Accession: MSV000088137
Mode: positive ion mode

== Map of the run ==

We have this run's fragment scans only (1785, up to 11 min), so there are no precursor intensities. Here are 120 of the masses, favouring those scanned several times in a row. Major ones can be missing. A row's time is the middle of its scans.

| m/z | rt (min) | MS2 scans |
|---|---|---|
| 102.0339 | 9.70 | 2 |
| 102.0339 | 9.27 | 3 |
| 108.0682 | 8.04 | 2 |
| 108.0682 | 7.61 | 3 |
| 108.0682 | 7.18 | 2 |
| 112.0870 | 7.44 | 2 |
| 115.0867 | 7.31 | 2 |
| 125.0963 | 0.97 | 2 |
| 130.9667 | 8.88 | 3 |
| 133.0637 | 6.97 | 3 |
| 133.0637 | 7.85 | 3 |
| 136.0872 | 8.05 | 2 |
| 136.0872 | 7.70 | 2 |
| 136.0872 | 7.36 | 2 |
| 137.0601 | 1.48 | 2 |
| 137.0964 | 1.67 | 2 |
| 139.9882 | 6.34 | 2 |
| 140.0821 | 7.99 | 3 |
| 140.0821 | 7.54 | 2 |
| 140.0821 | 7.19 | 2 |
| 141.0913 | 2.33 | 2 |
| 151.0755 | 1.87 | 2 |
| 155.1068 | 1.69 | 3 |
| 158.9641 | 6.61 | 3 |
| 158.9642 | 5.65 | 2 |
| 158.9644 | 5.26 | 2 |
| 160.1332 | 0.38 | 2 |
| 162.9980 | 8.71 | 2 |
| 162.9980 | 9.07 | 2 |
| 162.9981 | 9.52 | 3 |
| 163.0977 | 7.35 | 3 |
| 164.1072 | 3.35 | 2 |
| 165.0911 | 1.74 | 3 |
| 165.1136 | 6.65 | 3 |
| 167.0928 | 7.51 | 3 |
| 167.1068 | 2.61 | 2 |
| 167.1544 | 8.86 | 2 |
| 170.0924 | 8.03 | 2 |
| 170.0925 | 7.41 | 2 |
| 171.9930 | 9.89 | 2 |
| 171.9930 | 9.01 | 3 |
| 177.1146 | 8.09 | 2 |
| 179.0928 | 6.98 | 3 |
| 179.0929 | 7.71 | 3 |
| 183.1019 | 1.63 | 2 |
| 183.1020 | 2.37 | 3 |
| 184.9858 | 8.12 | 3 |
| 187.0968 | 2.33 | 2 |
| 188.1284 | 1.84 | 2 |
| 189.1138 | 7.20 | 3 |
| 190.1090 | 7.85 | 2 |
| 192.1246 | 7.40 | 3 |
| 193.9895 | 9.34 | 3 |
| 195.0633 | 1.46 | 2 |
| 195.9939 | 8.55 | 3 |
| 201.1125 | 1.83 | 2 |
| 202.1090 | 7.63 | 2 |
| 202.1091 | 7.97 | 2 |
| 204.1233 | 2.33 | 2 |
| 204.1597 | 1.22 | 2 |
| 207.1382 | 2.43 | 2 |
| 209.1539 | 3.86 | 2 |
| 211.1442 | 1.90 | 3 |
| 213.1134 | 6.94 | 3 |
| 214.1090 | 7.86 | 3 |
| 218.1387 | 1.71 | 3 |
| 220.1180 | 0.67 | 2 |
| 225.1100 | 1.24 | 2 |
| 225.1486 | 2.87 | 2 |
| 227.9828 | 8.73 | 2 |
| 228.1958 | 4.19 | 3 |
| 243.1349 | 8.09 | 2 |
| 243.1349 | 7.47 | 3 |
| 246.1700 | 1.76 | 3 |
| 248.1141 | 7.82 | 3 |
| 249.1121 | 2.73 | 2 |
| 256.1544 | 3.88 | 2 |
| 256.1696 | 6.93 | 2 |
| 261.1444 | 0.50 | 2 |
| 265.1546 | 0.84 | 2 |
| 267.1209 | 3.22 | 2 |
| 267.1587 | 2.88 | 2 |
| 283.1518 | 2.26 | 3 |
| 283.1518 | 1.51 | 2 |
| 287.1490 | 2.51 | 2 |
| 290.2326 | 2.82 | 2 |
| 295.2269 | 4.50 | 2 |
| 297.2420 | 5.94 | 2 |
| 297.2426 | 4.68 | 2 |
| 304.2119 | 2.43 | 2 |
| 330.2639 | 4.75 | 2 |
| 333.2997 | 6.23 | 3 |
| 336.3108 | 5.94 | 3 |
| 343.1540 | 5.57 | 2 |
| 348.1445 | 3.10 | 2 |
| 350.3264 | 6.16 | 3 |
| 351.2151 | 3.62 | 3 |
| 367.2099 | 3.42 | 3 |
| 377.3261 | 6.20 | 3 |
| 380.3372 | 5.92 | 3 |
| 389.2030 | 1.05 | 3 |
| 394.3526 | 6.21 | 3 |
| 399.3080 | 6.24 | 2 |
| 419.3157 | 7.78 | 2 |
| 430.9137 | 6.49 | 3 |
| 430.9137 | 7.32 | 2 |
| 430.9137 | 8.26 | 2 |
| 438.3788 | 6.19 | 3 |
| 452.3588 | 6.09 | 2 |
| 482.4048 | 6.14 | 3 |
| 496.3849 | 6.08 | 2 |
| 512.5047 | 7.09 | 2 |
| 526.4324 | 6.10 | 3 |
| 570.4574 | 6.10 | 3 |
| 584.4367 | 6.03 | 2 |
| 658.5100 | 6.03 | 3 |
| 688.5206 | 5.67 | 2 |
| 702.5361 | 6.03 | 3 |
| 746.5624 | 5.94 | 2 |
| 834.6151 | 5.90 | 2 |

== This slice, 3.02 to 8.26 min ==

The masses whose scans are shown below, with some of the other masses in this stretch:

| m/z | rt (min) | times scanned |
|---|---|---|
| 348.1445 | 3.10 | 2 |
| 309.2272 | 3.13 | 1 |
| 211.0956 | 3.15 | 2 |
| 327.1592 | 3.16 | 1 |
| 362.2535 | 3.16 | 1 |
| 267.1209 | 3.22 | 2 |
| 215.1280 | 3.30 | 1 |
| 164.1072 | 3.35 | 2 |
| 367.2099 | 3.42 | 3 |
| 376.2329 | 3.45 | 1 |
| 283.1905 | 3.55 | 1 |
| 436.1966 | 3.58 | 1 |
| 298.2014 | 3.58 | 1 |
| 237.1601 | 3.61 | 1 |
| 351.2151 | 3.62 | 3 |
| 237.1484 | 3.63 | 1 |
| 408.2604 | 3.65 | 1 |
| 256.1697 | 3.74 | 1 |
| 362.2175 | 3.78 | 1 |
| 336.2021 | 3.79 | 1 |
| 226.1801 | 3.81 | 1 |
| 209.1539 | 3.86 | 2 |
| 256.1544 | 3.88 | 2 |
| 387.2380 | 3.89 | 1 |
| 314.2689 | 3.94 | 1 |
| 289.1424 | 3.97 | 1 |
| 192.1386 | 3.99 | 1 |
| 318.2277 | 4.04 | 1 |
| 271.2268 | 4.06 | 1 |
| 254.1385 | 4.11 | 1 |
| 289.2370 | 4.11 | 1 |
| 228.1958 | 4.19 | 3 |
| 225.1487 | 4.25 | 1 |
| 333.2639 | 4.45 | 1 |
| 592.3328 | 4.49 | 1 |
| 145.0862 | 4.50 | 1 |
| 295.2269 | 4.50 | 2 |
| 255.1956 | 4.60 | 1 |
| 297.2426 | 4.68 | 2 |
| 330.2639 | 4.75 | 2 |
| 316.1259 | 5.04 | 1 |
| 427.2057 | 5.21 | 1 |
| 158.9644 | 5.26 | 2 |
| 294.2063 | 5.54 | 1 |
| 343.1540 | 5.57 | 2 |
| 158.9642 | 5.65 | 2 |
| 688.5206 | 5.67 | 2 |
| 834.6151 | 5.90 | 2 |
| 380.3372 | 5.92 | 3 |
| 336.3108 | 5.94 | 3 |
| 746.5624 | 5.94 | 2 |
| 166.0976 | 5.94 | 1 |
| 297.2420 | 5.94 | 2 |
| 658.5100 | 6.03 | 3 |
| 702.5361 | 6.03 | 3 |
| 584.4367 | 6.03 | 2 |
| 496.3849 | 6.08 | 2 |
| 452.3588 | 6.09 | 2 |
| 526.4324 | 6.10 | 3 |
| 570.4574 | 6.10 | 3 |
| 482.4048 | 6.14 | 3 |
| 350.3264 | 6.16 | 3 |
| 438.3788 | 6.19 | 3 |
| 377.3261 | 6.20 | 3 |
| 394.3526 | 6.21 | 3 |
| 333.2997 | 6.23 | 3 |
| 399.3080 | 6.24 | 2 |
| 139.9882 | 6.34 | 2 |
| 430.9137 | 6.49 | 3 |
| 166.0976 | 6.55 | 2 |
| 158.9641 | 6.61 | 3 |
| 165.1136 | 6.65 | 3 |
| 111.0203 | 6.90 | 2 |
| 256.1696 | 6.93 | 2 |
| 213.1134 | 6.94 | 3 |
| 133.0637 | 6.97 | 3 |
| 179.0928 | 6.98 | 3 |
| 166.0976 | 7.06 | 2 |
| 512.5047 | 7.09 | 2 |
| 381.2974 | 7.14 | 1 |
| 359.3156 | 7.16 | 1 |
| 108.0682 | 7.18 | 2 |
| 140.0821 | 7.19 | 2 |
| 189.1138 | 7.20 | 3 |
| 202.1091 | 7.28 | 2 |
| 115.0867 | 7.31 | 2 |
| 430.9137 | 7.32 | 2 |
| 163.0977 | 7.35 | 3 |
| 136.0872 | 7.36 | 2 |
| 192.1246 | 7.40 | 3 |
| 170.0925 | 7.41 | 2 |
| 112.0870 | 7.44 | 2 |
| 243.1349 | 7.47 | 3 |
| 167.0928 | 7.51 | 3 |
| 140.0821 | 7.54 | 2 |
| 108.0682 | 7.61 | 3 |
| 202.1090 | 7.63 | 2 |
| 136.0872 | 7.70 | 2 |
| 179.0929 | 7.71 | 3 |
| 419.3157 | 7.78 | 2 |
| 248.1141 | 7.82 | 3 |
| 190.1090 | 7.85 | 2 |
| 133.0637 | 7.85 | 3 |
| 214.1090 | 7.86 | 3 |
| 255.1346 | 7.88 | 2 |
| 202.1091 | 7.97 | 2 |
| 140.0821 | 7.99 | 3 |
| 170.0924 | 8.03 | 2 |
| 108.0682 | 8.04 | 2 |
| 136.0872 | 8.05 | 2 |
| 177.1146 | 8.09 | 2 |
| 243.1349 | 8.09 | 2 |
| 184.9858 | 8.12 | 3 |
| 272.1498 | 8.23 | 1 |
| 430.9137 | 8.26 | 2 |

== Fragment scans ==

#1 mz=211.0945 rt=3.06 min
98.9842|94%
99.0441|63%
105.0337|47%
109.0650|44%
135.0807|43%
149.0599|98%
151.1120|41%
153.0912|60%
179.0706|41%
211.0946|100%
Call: Ion C9H16NaO4+, likely [M+Na]+ of C9H16O4; structure open. A better scan would help confirm this.
Assigned peaks:
- m/z 99.0441 C5H7O2+
- m/z 105.0337 C7H5O+
- m/z 109.0650 C7H9O+
- m/z 135.0807 C9H11O+
- m/z 153.0912 C9H13O2+
- m/z 211.0946 C9H16NaO4+ precursor
Structure candidates for C9H16O4 [M+Na]+, most likely first:
- 0.09 Azelaic acid, O=C(O)CCCCCCCC(=O)O
- 0.03 4,6-dihydroxy-3,5,7-trimethyloxepan-2-one, CC1OC(=O)C(C)C(O)C(C)C1O
- 0.88 not listed

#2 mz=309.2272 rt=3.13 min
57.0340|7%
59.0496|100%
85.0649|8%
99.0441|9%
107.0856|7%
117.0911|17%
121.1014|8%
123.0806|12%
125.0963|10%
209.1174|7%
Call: Ion C15H33O6+, likely [M+H]+ of C15H32O6; structure open. Class: Organooxygen compounds.
Assigned peaks:
- m/z 57.0340 C3H5O+
- m/z 59.0496 C3H7O+
- m/z 85.0649 C5H9O+
- m/z 99.0441 C5H7O2+
- m/z 107.0856 C8H11+
- m/z 117.0911 C6H13O2+
- m/z 121.1014 C9H13+
- m/z 123.0806 C8H11O+
- m/z 125.0963 C8H13O+
Structure candidates for C15H32O6 [M+H]+, most likely first:
- 0.22 PPG (5), CC(O)COC(C)COC(C)COC(C)COC(C)CO
- 0.78 not listed

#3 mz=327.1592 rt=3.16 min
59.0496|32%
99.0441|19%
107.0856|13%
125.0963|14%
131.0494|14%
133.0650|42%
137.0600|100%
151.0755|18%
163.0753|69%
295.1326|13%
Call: Ion formula C20H23O4+; adduct and structure open.
Assigned peaks:
- m/z 59.0496 C3H7O+
- m/z 99.0441 C5H7O2+
- m/z 107.0856 C8H11+
- m/z 125.0963 C8H13O+
- m/z 131.0494 C9H7O+
- m/z 133.0650 C9H9O+
- m/z 137.0600 C8H9O2+
- m/z 151.0755 C9H11O2+
- m/z 163.0753 C10H11O2+
- m/z 295.1326 C19H19O3+

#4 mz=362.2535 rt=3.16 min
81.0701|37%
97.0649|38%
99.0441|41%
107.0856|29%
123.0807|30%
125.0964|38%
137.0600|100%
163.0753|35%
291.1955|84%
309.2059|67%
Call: Ion C18H36NO6+, likely [M+NH4]+ of C18H32O6; structure open.
Assigned peaks:
- m/z 81.0701 C6H9+
- m/z 97.0649 C6H9O+
- m/z 99.0441 C5H7O2+
- m/z 107.0856 C8H11+
- m/z 123.0807 C8H11O+
- m/z 125.0964 C8H13O+
- m/z 137.0600 C8H9O2+
- m/z 163.0753 C10H11O2+
- m/z 291.1955 C18H27O3+
- m/z 309.2059 C18H29O4+
Structure candidates for C18H32O6 [M+NH4]+, most likely first:
- 0.10 delta14-9-PhytoF, CCC(O)C=CC(O)C1CC(O)C(CCCCCCCC(=O)O)O1
- 0.09 delta14-10-PhytoF, CCC(O)C=CC1OC(C(O)CCCCCCCC(=O)O)CC1O
- 0.81 not listed

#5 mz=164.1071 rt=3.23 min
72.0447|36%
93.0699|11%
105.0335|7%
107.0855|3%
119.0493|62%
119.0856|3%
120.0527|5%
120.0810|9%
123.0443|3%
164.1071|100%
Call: Ion C10H14NO+, likely [M+H]+ of C10H13NO; structure open.
Assigned peaks:
- m/z 72.0447 C3H6NO+
- m/z 93.0699 C7H9+
- m/z 105.0335 C7H5O+
- m/z 107.0855 C8H11+
- m/z 119.0493 C8H7O+
- m/z 119.0856 C9H11+
- m/z 120.0810 C8H10N+
- m/z 164.1071 C10H14NO+ precursor

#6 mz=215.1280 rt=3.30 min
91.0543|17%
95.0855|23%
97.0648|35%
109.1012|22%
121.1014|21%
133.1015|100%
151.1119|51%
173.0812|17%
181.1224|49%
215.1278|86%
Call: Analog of Dodecanedioic acid (O=C(O)CCCCCCCCCCC(=O)O); mass difference -16.0313, -CH4. So [M+H]+ of C11H18O4. The scaffold is a hypothesis.
Assigned peaks:
- m/z 91.0543 C7H7+
- m/z 95.0855 C7H11+
- m/z 97.0648 C6H9O+
- m/z 109.1012 C8H13+
- m/z 121.1014 C9H13+
- m/z 133.1015 C10H13+
- m/z 151.1119 C10H15O+
- m/z 215.1278 C11H19O4+ precursor

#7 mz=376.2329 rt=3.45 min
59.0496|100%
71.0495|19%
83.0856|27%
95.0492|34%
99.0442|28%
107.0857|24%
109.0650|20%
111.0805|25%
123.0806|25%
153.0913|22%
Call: Ion formula C18H34NO7+; adduct and structure open.
Assigned peaks:
- m/z 59.0496 C3H7O+
- m/z 71.0495 C4H7O+
- m/z 83.0856 C6H11+
- m/z 95.0492 C6H7O+
- m/z 99.0442 C5H7O2+
- m/z 107.0857 C8H11+
- m/z 109.0650 C7H9O+
- m/z 111.0805 C7H11O+
- m/z 123.0806 C8H11O+
- m/z 153.0913 C9H13O2+

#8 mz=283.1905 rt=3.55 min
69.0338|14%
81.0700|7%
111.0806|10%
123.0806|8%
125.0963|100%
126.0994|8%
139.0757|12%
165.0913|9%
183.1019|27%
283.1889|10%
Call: Ion C16H27O4+, likely [M+H]+ of C16H26O4; structure open.
Assigned peaks:
- m/z 69.0338 C4H5O+
- m/z 81.0700 C6H9+
- m/z 111.0806 C7H11O+
- m/z 123.0806 C8H11O+
- m/z 125.0963 C8H13O+
- m/z 139.0757 C8H11O2+
- m/z 165.0913 C10H13O2+
- m/z 183.1019 C10H15O3+
- m/z 283.1889 C16H27O4+ precursor

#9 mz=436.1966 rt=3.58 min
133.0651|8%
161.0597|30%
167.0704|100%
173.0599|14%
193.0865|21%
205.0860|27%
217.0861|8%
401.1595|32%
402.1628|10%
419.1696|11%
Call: Ion C22H30NO8+, likely [M+NH4]+ of C22H26O8; structure open. Class: Furanoid lignans.
Assigned peaks:
- m/z 133.0651 C9H9O+
- m/z 161.0597 C10H9O2+
- m/z 167.0704 C9H11O3+
- m/z 173.0599 C11H9O2+
- m/z 193.0865 C11H13O3+
- m/z 205.0860 C12H13O3+
- m/z 217.0861 C13H13O3+
- m/z 401.1595 C22H25O7+
- m/z 419.1696 C22H27O8+
Structure candidates for C22H26O8 [M+NH4]+, most likely first:
- 0.15 3,4-bis[(4-hydroxy-3,5-dimethoxyphenyl)methyl]oxolan-2-one, COc1cc(CC2COC(=O)C2Cc2cc(OC)c(O)c(OC)c2)cc(OC)c1O (in silico)
- 0.85 not listed

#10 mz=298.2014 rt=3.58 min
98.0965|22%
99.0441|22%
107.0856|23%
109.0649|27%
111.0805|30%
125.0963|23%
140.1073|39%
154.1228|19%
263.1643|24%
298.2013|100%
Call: Ion formula C16H28NO4+; adduct and structure open.
Assigned peaks:
- m/z 99.0441 C5H7O2+
- m/z 107.0856 C8H11+
- m/z 109.0649 C7H9O+
- m/z 111.0805 C7H11O+
- m/z 125.0963 C8H13O+
- m/z 154.1228 C9H16NO+
- m/z 263.1643 C16H23O3+
- m/z 298.2013 C16H28NO4+ precursor

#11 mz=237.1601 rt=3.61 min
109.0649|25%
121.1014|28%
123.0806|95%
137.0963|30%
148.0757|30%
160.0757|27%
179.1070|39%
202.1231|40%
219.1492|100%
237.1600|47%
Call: Ion formula C13H21N2O2+; adduct and structure open.
Assigned peaks:
- m/z 109.0649 C7H9O+
- m/z 121.1014 C9H13+
- m/z 123.0806 C8H11O+
- m/z 137.0963 C9H13O+
- m/z 148.0757 C9H10NO+
- m/z 160.0757 C10H10NO+
- m/z 179.1070 C11H15O2+
- m/z 202.1231 C13H16NO+
- m/z 219.1492 C13H19N2O+
- m/z 237.1600 C13H21N2O2+ precursor

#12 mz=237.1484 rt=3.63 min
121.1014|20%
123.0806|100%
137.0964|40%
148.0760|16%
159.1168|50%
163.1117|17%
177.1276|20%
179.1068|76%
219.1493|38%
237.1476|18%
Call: Ion formula C14H21O3+; adduct and structure open.
Assigned peaks:
- m/z 121.1014 C9H13+
- m/z 123.0806 C8H11O+
- m/z 137.0964 C9H13O+
- m/z 159.1168 C12H15+
- m/z 163.1117 C11H15O+
- m/z 177.1276 C12H17O+
- m/z 179.1068 C11H15O2+
- m/z 237.1476 C14H21O3+ precursor

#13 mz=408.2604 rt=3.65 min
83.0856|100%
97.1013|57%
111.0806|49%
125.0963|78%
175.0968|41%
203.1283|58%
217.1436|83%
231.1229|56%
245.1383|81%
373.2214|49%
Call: Ion C19H38NO8+, likely [M+NH4]+ of C19H34O8; structure open.
Assigned peaks:
- m/z 83.0856 C6H11+
- m/z 97.1013 C7H13+
- m/z 111.0806 C7H11O+
- m/z 125.0963 C8H13O+
- m/z 175.0968 C8H15O4+
- m/z 203.1283 C10H19O4+
- m/z 217.1436 C11H21O4+
- m/z 231.1229 C11H19O5+
- m/z 245.1383 C12H21O5+
- m/z 373.2214 C19H33O7+

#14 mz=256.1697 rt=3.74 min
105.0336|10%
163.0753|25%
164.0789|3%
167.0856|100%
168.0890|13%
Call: Ion formula C17H22NO+; adduct and structure open. Class: Benzene and substituted derivatives.
Assigned peaks:
- m/z 105.0336 C7H5O+
- m/z 167.0856 C13H11+

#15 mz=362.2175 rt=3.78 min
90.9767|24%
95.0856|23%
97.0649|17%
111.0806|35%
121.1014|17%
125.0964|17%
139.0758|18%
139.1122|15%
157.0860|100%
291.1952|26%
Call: Ion C17H32NO7+, likely [M+NH4]+ of C17H28O7; structure open.
Assigned peaks:
- m/z 95.0856 C7H11+
- m/z 97.0649 C6H9O+
- m/z 111.0806 C7H11O+
- m/z 121.1014 C9H13+
- m/z 125.0964 C8H13O+
- m/z 139.0758 C8H11O2+
- m/z 139.1122 C9H15O+
- m/z 157.0860 C8H13O3+
Structure candidates for C17H28O7 [M+NH4]+, most likely first:
- 0.28 Monic acid A, CC(=CC(=O)O)CC1OCC(CC2OC2C(C)C(C)O)C(O)C1O
- 0.72 not listed

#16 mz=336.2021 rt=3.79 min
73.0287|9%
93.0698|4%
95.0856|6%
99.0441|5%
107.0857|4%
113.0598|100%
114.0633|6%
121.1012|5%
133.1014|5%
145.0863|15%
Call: Best ion formula, uncertain: C15H30NO7+.
Assigned peaks:
- m/z 73.0287 C3H5O2+
- m/z 93.0698 C7H9+
- m/z 95.0856 C7H11+
- m/z 99.0441 C5H7O2+
- m/z 113.0598 C6H9O2+
- m/z 121.1012 C9H13+
- m/z 133.1014 C10H13+
- m/z 145.0863 C7H13O3+

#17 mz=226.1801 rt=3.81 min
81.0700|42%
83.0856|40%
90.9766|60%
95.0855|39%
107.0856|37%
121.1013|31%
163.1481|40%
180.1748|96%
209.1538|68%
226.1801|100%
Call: Ion formula C13H24NO2+; adduct and structure open.
Assigned peaks:
- m/z 81.0700 C6H9+
- m/z 83.0856 C6H11+
- m/z 95.0855 C7H11+
- m/z 107.0856 C8H11+
- m/z 121.1013 C9H13+
- m/z 163.1481 C12H19+
- m/z 180.1748 C12H22N+
- m/z 209.1538 C13H21O2+
- m/z 226.1801 C13H24NO2+ precursor

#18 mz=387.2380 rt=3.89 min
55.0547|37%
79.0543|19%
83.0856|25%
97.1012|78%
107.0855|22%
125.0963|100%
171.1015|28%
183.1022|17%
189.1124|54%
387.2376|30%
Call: Ion formula C20H35O7+; adduct and structure open.
Assigned peaks:
- m/z 55.0547 C4H7+
- m/z 79.0543 C6H7+
- m/z 83.0856 C6H11+
- m/z 97.1012 C7H13+
- m/z 107.0855 C8H11+
- m/z 125.0963 C8H13O+
- m/z 171.1015 C9H15O3+
- m/z 183.1022 C10H15O3+
- m/z 189.1124 C9H17O4+
- m/z 387.2376 C20H35O7+ precursor

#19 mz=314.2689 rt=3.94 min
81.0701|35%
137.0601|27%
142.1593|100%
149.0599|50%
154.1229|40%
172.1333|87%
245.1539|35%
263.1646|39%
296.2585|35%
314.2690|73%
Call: Ion formula C18H36NO3+; adduct and structure open.
Assigned peaks:
- m/z 81.0701 C6H9+
- m/z 137.0601 C8H9O2+
- m/z 142.1593 C9H20N+
- m/z 154.1229 C9H16NO+
- m/z 172.1333 C9H18NO2+
- m/z 296.2585 C18H34NO2+
- m/z 314.2690 C18H36NO3+ precursor

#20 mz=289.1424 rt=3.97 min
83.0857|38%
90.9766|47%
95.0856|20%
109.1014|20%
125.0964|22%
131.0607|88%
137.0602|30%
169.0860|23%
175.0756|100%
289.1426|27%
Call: Ion formula C17H21O4+; adduct and structure open.
Assigned peaks:
- m/z 83.0857 C6H11+
- m/z 95.0856 C7H11+
- m/z 109.1014 C8H13+
- m/z 125.0964 C8H13O+
- m/z 137.0602 C8H9O2+
- m/z 169.0860 C9H13O3+
- m/z 175.0756 C11H11O2+
- m/z 289.1426 C17H21O4+ precursor

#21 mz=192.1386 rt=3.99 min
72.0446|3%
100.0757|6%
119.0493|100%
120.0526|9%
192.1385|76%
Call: Putatively DEET (C12H17NO, [M+H]+): CCN(CC)C(=O)c1cccc(C)c1 A positional isomer or stereoisomer could give the same spectrum. (Benzene and substituted derivatives).
Assigned peaks:
- m/z 72.0446 C3H6NO+
- m/z 100.0757 C5H10NO+ (*C(=O)N(CC)CC)
- m/z 119.0493 C8H7O+ (*C(=O)c1cccc(C)c1)
- m/z 192.1385 C12H18NO+ precursor

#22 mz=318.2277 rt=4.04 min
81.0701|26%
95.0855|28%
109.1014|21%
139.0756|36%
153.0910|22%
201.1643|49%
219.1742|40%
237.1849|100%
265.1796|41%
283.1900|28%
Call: Ion C16H32NO5+, likely [M+NH4]+ of C16H28O5; structure open.
Assigned peaks:
- m/z 81.0701 C6H9+
- m/z 95.0855 C7H11+
- m/z 109.1014 C8H13+
- m/z 139.0756 C8H11O2+
- m/z 153.0910 C9H13O2+
- m/z 201.1643 C15H21+
- m/z 219.1742 C15H23O+
- m/z 237.1849 C15H25O2+
- m/z 265.1796 C16H25O3+
- m/z 283.1900 C16H27O4+

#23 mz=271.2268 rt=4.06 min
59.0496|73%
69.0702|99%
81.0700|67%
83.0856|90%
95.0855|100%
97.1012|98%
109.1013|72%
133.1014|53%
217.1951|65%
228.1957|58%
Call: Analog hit: FA 18:2;O | [M+H]+ | delta -26.0157 | -C2H2. Likely C16H30O3, observed as [M+H]+. The link is tentative.
Assigned peaks:
- m/z 59.0496 C3H7O+
- m/z 69.0702 C5H9+
- m/z 81.0700 C6H9+
- m/z 83.0856 C6H11+
- m/z 95.0855 C7H11+
- m/z 97.1012 C7H13+
- m/z 109.1013 C8H13+
- m/z 133.1014 C10H13+
- m/z 217.1951 C16H25+

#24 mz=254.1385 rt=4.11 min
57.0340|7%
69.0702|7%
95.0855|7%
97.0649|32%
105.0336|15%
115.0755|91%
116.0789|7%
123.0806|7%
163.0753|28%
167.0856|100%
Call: Ion formula C13H20NO4+; adduct and structure open. Class: Benzene and substituted derivatives.
Assigned peaks:
- m/z 57.0340 C3H5O+
- m/z 69.0702 C5H9+
- m/z 95.0855 C7H11+
- m/z 97.0649 C6H9O+
- m/z 105.0336 C7H5O+
- m/z 115.0755 C6H11O2+
- m/z 123.0806 C8H11O+
- m/z 163.0753 C10H11O2+

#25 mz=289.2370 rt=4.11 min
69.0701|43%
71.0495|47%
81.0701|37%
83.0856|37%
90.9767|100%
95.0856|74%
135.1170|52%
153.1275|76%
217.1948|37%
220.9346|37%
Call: Ion C16H33O4+, likely [M+H]+ of C16H32O4; structure open.
Assigned peaks:
- m/z 69.0701 C5H9+
- m/z 71.0495 C4H7O+
- m/z 81.0701 C6H9+
- m/z 83.0856 C6H11+
- m/z 95.0856 C7H11+
- m/z 135.1170 C10H15+
- m/z 153.1275 C10H17O+
- m/z 217.1948 C16H25+

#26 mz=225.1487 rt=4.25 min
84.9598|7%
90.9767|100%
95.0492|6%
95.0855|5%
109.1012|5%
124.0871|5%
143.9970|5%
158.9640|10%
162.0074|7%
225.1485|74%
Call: Ion formula C13H21O3+; adduct and structure open. A better scan would help confirm this. Much of the strong signal is not assigned to this ion.

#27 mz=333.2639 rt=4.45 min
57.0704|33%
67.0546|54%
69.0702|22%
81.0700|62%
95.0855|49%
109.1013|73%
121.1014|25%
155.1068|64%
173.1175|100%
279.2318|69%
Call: Best ion formula, uncertain: C18H37O5+.
Assigned peaks:
- m/z 57.0704 C4H9+
- m/z 67.0546 C5H7+
- m/z 69.0702 C5H9+
- m/z 81.0700 C6H9+
- m/z 95.0855 C7H11+
- m/z 109.1013 C8H13+
- m/z 121.1014 C9H13+
- m/z 155.1068 C9H15O2+
- m/z 173.1175 C9H17O3+
- m/z 279.2318 C18H31O2+

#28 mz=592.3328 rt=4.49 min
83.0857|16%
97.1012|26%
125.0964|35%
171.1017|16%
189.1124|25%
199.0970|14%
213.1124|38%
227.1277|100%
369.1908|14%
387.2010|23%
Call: Best ion formula, uncertain: C28H50NO12+.
Assigned peaks:
- m/z 83.0857 C6H11+
- m/z 97.1012 C7H13+
- m/z 125.0964 C8H13O+
- m/z 171.1017 C9H15O3+
- m/z 189.1124 C9H17O4+
- m/z 199.0970 C10H15O4+
- m/z 213.1124 C11H17O4+
- m/z 227.1277 C12H19O4+
- m/z 369.1908 C19H29O7+
- m/z 387.2010 C19H31O8+

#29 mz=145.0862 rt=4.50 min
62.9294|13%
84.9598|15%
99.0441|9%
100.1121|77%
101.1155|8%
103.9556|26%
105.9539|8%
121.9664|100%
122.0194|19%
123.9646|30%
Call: Best ion formula, uncertain: C7H13O3+. This spectrum alone may not be enough to confirm it. Much of the strong signal is not assigned to this ion.

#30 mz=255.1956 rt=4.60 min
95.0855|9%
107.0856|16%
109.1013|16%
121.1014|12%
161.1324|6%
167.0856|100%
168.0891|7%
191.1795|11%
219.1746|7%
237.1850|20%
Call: Ion C15H27O3+, likely [M+H]+ of C15H26O3; structure open. Much of the strong signal is not assigned to this ion.

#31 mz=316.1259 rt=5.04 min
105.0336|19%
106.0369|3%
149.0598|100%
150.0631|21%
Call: Best ion formula, uncertain: C18H19O5+. What was isolated is the M+1 isotope of that ion.

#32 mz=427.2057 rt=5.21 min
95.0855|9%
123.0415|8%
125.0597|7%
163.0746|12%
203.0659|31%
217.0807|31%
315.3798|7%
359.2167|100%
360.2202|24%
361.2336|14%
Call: By mass alone: 125.0597 C7H9O2+, 95.0855 C7H11+.

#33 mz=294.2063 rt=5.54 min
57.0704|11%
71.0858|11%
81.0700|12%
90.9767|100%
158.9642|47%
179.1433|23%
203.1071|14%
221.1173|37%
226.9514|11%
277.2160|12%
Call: Ion C17H28NO3+, likely [M+NH4]+ of C17H24O3; structure open. Much of the strong signal is not assigned to this ion.

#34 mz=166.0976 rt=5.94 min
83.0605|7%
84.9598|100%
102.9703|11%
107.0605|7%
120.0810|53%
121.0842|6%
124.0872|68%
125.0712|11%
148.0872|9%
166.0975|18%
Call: Ion C8H12N3O+, likely [M+H]+ of C8H11N3O; structure open.

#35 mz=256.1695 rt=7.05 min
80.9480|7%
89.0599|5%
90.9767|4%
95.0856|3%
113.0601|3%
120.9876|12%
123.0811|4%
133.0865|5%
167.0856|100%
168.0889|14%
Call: Best ion formula, uncertain: C17H22NO+.
Assigned peaks:
- m/z 123.0811 C8H11O+
- m/z 167.0856 C13H11+

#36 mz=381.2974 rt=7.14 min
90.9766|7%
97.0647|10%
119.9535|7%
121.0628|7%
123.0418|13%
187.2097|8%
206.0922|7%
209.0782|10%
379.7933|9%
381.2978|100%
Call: Ion formula C21H42NaO4+; adduct and structure open. This ion alone may not settle the call.

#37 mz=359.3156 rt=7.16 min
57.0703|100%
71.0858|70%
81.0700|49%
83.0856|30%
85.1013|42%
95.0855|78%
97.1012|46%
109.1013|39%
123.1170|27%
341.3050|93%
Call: Lipid MG 18:0 (C21H42O4, [M+H]+), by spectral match. (monoacylglycerol).
Assigned peaks:
- m/z 57.0703 C4H9+
- m/z 71.0858 C5H11+
- m/z 81.0700 C6H9+
- m/z 83.0856 C6H11+
- m/z 85.1013 C6H13+
- m/z 95.0855 C7H11+
- m/z 97.1012 C7H13+
- m/z 109.1013 C8H13+
- m/z 123.1170 C9H15+
- m/z 341.3050 C21H41O3+

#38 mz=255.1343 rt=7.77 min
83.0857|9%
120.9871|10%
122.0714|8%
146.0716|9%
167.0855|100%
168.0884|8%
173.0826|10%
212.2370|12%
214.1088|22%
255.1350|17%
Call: By mass alone: 173.0826 C9H9N4+, 146.0716 C8H8N3+, 122.0714 C6H8N3+, 83.0857 C6H11+.

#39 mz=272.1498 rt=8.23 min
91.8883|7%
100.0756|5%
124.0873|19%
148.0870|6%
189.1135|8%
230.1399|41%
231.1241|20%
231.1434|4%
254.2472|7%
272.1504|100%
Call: Neutral losses: C2H2O to 230.1399. By mass alone: 148.0870 C8H10N3+, 124.0873 C6H10N3+, 100.0756 C5H10NO+. Ranked ion formulas (unconfirmed): C14H18N5O+ 0.09.

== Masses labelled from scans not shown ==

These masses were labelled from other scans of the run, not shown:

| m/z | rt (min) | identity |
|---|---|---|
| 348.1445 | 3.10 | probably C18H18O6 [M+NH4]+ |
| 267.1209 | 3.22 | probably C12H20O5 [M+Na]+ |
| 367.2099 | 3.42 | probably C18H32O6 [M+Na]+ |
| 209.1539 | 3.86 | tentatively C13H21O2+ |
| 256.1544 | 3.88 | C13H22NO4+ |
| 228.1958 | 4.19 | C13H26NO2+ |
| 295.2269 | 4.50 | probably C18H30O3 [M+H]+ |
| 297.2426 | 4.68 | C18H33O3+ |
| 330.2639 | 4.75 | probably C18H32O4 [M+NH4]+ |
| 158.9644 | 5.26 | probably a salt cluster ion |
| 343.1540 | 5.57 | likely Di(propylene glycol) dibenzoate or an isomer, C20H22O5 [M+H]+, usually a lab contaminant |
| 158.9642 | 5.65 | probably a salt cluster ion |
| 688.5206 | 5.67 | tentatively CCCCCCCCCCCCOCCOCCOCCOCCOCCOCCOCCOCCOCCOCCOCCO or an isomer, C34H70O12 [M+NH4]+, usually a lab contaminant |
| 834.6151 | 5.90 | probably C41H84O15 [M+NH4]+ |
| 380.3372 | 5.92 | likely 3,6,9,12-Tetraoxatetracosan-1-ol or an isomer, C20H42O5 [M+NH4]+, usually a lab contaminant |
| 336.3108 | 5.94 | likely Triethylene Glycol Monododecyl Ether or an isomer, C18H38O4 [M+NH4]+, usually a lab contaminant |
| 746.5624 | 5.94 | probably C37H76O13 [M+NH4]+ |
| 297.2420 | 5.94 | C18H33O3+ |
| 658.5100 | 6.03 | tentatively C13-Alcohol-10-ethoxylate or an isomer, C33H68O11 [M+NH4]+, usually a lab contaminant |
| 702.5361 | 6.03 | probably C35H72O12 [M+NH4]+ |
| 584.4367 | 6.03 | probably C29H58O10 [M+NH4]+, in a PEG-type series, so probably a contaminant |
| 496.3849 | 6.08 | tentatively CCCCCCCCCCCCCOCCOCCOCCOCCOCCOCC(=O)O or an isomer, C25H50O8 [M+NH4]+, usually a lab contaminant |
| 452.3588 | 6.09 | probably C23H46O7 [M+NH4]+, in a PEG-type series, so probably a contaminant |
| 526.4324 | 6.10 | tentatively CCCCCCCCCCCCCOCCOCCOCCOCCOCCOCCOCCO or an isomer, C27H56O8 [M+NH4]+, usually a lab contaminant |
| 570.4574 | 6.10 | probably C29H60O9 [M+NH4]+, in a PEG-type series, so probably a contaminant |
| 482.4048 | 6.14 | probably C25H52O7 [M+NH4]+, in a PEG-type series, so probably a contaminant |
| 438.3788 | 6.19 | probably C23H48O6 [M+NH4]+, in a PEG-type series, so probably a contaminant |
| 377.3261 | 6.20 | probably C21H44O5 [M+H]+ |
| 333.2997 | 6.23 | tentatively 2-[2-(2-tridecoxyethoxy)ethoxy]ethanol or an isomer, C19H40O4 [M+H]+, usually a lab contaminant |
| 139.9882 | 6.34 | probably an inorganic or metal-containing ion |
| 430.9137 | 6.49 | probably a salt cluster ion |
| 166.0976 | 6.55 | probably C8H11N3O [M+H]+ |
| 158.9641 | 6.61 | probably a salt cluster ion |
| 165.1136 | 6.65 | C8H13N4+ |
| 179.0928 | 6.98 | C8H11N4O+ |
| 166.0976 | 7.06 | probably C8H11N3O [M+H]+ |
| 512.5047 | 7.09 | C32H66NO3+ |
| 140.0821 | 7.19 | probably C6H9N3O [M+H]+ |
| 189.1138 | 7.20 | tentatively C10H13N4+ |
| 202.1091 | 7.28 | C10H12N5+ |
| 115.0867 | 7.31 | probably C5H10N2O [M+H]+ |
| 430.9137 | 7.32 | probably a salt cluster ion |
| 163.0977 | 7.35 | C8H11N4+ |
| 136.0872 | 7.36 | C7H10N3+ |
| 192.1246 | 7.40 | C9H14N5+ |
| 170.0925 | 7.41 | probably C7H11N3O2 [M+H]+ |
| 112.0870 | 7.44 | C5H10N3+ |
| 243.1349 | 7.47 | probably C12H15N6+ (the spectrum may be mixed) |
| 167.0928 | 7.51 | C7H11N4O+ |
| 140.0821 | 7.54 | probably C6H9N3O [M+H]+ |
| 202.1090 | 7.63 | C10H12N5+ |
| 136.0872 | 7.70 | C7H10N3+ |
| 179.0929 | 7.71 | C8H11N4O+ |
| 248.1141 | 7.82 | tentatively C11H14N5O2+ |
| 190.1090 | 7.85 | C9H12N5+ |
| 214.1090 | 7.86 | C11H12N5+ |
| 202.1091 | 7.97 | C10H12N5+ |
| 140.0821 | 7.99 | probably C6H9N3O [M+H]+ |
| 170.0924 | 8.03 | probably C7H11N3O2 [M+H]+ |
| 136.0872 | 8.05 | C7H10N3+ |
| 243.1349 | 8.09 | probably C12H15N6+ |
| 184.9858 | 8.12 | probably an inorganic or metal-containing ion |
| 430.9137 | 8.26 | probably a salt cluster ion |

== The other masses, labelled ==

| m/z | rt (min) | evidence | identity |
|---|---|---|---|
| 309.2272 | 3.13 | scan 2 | probably C15H32O6 [M+H]+ |
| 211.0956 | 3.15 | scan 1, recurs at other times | probably C9H16O4 [M+Na]+ (perhaps background, or a peak's tail) |
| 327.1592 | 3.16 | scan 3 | C20H23O4+ |
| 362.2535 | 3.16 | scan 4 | probably C18H32O6 [M+NH4]+ |
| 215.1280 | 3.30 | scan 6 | probably C11H18O4 [M+H]+ |
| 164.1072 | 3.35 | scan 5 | probably C10H13NO [M+H]+ |
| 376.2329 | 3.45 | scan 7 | C18H34NO7+ |
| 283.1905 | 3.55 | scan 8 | probably C16H26O4 [M+H]+ |
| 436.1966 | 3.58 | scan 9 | probably C22H26O8 [M+NH4]+ |
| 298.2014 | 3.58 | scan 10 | C16H28NO4+ |
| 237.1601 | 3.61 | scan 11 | C13H21N2O2+ |
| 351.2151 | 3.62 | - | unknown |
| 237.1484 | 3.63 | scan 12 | C14H21O3+ |
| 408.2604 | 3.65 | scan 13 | probably C19H34O8 [M+NH4]+ |
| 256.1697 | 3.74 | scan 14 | C17H22NO+ |
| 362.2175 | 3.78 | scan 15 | probably C17H28O7 [M+NH4]+ |
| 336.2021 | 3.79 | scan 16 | tentatively C15H30NO7+ |
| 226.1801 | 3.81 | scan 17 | C13H24NO2+ |
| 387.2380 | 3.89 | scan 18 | C20H35O7+ |
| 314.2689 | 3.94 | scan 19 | C18H36NO3+ |
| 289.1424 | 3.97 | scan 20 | C17H21O4+ |
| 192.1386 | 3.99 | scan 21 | putatively DEET, C12H17NO [M+H]+ |
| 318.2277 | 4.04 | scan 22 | probably C16H28O5 [M+NH4]+ |
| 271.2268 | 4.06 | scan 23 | probably C16H30O3 [M+H]+ |
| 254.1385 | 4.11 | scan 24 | C13H20NO4+ |
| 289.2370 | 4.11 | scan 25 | probably C16H32O4 [M+H]+ |
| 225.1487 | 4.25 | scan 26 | probably C13H21O3+ (the spectrum may be mixed) |
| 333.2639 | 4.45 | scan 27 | tentatively C18H37O5+ |
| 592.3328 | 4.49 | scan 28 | tentatively C28H50NO12+ |
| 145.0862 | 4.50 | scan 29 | tentatively C7H13O3+ (the spectrum may be mixed) |
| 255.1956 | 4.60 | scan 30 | probably C15H26O3 [M+H]+ (the spectrum may be mixed) |
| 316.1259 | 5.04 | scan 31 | perhaps an isotope peak of C18H19O5+ |
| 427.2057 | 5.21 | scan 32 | unknown |
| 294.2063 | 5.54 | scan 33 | probably C17H24O3 [M+NH4]+ (the spectrum may be mixed) |
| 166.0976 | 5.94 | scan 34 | probably C8H11N3O [M+H]+ |
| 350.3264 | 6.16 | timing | probably [M+NH4]+ of the molecule that gives 333.2997 (tentatively 2-[2-(2-tridecoxyethoxy)ethoxy]ethanol or an isomer), usually a lab contaminant |
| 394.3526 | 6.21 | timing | probably [M+NH4]+ of the molecule that gives 377.3261 (C21H44O5) |
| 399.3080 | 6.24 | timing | probably [M+Na]+ of the molecule that gives 377.3261 (C21H44O5) |
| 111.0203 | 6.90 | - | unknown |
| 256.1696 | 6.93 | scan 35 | tentatively C17H22NO+ |
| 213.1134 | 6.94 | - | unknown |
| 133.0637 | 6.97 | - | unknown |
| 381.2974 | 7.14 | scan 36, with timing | probably [M+Na]+ of the molecule that gives 359.3156 (putatively MG 18:0) |
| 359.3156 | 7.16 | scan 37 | putatively MG 18:0, C21H42O4 [M+H]+ |
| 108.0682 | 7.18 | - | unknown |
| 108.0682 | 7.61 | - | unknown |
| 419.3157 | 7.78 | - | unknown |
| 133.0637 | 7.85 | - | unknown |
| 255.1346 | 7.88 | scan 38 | unknown |
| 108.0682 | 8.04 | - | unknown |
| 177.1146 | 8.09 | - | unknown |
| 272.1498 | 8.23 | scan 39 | unknown |

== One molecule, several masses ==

- At 6.20 min, 3 masses probably come from one molecule, C21H44O5: 377.3261 [M+H]+, 399.3080 [M+Na]+ and 394.3526 [M+NH4]+.
- At 6.23 min, 2 masses probably come from one molecule, tentatively 2-[2-(2-tridecoxyethoxy)ethoxy]ethanol or an isomer (C19H40O4), usually a lab contaminant: 333.2997 [M+H]+ and 350.3264 [M+NH4]+.
- At 7.16 min, 2 masses probably come from one molecule, putatively MG 18:0 (C21H42O4): 359.3156 [M+H]+ and 381.2974 [M+Na]+.